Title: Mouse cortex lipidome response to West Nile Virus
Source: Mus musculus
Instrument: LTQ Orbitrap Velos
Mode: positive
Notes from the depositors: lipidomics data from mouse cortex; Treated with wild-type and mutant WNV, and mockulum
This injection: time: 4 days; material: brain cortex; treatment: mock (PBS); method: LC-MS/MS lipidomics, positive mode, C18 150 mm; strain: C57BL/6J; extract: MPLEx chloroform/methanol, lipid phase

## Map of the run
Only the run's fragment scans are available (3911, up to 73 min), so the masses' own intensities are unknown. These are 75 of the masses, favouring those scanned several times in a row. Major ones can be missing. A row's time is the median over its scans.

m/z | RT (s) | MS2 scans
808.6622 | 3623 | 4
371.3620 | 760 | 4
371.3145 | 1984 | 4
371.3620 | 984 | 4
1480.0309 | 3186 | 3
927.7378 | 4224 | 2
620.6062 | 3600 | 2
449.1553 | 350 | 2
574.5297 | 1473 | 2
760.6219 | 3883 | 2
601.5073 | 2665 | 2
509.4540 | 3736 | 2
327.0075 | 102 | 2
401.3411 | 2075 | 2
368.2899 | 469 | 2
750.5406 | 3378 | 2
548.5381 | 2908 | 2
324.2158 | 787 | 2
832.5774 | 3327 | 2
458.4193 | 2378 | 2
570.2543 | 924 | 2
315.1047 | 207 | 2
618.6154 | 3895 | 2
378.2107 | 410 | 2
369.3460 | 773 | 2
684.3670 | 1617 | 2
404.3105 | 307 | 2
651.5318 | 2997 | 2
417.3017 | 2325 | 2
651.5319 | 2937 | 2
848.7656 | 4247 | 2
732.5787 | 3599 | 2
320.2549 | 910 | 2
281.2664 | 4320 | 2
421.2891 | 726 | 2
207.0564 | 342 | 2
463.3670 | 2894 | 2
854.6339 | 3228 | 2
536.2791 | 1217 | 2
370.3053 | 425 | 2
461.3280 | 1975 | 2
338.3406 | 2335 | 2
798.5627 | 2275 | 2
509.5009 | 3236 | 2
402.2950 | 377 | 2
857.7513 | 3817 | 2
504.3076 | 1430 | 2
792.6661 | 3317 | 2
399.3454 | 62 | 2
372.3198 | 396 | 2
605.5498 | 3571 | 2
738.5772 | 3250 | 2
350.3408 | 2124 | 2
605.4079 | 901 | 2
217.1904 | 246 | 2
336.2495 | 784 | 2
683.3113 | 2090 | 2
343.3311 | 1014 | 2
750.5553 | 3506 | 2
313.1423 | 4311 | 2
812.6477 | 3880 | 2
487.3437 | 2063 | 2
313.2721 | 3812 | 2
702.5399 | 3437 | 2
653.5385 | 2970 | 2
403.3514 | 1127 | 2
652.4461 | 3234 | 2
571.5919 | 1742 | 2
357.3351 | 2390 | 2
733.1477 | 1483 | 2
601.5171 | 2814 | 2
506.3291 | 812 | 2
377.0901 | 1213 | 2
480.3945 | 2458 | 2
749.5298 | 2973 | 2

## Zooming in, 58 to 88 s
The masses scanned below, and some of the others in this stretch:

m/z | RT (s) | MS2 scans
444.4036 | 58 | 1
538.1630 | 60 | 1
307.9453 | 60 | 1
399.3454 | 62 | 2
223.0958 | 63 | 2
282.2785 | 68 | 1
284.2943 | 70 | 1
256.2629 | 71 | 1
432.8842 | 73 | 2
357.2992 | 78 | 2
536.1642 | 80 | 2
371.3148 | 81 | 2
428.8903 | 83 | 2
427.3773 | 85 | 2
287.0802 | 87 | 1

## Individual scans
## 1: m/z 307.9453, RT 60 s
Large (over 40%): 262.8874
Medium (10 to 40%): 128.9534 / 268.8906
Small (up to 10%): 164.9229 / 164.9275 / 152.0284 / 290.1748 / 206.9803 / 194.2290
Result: Tentative composition C11H9Cl3NOS+.
Peak assignments:
262.8874 = C9H2Cl3OS+ (C2H7N lost)

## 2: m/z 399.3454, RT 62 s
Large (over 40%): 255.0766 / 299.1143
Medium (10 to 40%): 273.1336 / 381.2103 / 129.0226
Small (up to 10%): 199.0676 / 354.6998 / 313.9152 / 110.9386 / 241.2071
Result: The ion is C24H47O4+. This scan alone may not settle the call. Much of the strong signal is not assigned to this ion.

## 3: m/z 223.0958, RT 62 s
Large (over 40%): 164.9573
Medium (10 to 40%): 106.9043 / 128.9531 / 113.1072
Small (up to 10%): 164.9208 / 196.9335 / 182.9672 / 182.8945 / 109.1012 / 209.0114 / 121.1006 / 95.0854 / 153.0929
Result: Tentative composition C12H15O4+. This spectrum alone may not be enough to confirm it. Much of the strong signal is not assigned to this ion.

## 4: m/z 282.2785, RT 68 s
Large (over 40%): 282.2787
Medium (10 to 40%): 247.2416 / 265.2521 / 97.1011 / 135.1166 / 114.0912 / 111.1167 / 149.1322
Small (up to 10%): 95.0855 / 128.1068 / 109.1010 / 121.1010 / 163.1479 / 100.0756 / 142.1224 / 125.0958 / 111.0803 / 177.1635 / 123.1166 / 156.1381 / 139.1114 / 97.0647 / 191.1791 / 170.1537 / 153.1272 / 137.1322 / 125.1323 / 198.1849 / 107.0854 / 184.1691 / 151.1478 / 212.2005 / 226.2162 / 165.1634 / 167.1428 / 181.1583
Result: Tentatively the lipid FA 18:1 amide (C18H35NO, [M+H]+).
Peak assignments:
95.0855 = C7H11+
97.0647 = C6H9O+
97.1011 = C7H13+
100.0756 = C5H10NO+
107.0854 = C8H11+
109.1010 = C8H13+
111.0803 = C7H11O+
111.1167 = C8H15+
114.0912 = C6H12NO+
121.1010 = C9H13+
123.1166 = C9H15+
125.0958 = C8H13O+
125.1323 = C9H17+
128.1068 = C7H14NO+
135.1166 = C10H15+
137.1322 = C10H17+
139.1114 = C9H15O+
142.1224 = C8H16NO+
149.1322 = C11H17+
151.1478 = C11H19+
153.1272 = C10H17O+
156.1381 = C9H18NO+
165.1634 = C12H21+
167.1428 = C11H19O+
170.1537 = C10H20NO+
181.1583 = C12H21O+
184.1691 = C11H22NO+ (C7H14 lost)
198.1849 = C12H24NO+ (C6H12 lost)
212.2005 = C13H26NO+ (C5H10 lost)
226.2162 = C14H28NO+ (C4H8 lost)
247.2416 = C18H31+ (H2O + NH3 lost)
265.2521 = C18H33O+ (NH3 lost)
282.2787 = C18H36NO+ (precursor)

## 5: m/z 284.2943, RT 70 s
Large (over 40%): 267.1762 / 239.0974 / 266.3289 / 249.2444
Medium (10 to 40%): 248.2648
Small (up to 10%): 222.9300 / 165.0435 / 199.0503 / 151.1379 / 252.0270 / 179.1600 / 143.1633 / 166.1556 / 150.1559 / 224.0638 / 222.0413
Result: Tentative composition C18H38NO+.

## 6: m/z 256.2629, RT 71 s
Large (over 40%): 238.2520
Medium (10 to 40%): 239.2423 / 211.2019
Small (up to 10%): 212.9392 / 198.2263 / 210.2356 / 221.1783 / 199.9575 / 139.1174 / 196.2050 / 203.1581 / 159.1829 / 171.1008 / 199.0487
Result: The ion is C16H34NO+.
Peak assignments:
238.2520 = C16H32N+ (H2O lost)

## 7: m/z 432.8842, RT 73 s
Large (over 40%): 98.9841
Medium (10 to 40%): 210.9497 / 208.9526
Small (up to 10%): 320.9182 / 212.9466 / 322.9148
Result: Likely inorganic or metal-containing ion.

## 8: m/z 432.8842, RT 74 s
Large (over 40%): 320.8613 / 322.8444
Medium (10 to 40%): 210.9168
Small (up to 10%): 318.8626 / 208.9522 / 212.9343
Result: Likely inorganic or metal-containing ion. This scan alone may not settle the call.

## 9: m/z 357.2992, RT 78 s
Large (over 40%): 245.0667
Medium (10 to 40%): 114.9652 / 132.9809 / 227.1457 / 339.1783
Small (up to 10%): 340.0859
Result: The ion is C21H41O4+. This scan alone may not settle the call. Much of the strong signal is not assigned to this ion.

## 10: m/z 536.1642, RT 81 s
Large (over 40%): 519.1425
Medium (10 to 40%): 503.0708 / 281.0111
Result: Likely siloxane background ion. This scan alone may not settle the call.

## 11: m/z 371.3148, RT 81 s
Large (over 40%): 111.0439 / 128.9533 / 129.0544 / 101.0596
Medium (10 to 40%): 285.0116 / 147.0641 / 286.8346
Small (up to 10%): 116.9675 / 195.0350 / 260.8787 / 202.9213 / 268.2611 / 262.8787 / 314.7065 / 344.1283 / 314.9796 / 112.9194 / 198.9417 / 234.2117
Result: By mass alone: 111.0439 C6H7O2+, 101.0596 C5H9O2+.

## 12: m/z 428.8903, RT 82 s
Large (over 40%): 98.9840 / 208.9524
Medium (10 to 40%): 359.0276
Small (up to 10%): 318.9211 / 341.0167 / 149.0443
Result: [M+H]+ of C9H15Cl6O4P; probably Tris(1,3-dichloro-2-propyl) phosphate, O=P(OC(CCl)CCl)(OC(CCl)CCl)OC(CCl)CCl or a near isomer. Class: Organic phosphoric acids and derivatives.
Peak assignments:
208.9524 = C3H8Cl2O4P+
Possible structures for C9H15Cl6O4P [M+H]+ (probability):
Tris(1,3-dichloro-2-propyl) phosphate, O=P(OC(CCl)CCl)(OC(CCl)CCl)OC(CCl)CCl 0.40
none of these 0.60

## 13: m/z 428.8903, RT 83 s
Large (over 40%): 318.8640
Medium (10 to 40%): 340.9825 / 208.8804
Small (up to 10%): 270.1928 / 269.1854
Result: The ion is C9H16Cl6O4P+. This scan alone may not settle the call.

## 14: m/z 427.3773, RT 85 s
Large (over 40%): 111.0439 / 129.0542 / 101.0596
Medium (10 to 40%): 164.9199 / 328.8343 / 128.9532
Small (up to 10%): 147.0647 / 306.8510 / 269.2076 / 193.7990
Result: Ion C26H51O4+, likely [M+H]+ of C26H50O4; structure open. Class: Fatty Acyls.
Peak assignments:
101.0596 = C5H9O2+
111.0439 = C6H7O2+
129.0542 = C6H9O3+
147.0647 = C6H11O4+
Possible structures for C26H50O4 [M+H]+ (probability):
bis(8-methylnonyl) hexanedioate, CC(C)CCCCCCCOC(=O)CCCCC(=O)OCCCCCCCC(C)C 0.21
didecyl hexanedioate, CCCCCCCCCCOC(=O)CCCCC(=O)OCCCCCCCCCC 0.08
bis(5-methyl-2-propan-2-ylhexyl) hexanedioate, CC(C)CCC(COC(=O)CCCCC(=O)OCC(CCC(C)C)C(C)C)C(C)C 0.03
none of these 0.68

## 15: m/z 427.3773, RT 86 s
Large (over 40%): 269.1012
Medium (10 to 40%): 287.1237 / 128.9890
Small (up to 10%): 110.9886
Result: The ion is C26H51O4+. This scan alone may not settle the call. Much of the strong signal is not assigned to this ion.

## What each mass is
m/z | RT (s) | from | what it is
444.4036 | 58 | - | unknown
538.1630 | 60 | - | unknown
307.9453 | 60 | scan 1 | tentatively C11H9Cl3NOS+
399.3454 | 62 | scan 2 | probably C24H47O4+ (the spectrum may be mixed)
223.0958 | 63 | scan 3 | tentatively C12H15O4+ (the spectrum may be mixed)
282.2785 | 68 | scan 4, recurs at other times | tentatively FA 18:1 amide, C18H35NO [M+H]+, usually a lab contaminant (perhaps background, or a peak's tail)
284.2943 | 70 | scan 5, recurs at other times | tentatively C18H38NO+ (perhaps background, or a peak's tail)
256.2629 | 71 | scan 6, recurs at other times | C16H34NO+ (perhaps background, or a peak's tail)
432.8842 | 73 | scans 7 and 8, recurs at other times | probably an inorganic or metal-containing ion (perhaps background, or a peak's tail)
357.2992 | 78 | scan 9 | probably C21H41O4+ (the spectrum may be mixed)
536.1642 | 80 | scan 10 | probably a siloxane background ion
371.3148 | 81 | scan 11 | unknown
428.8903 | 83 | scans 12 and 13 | likely Tris(1,3-dichloro-2-propyl) phosphate or an isomer, C9H15Cl6O4P [M+H]+, usually a lab contaminant
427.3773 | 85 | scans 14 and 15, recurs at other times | probably C26H50O4 [M+H]+ (perhaps background, or a peak's tail)
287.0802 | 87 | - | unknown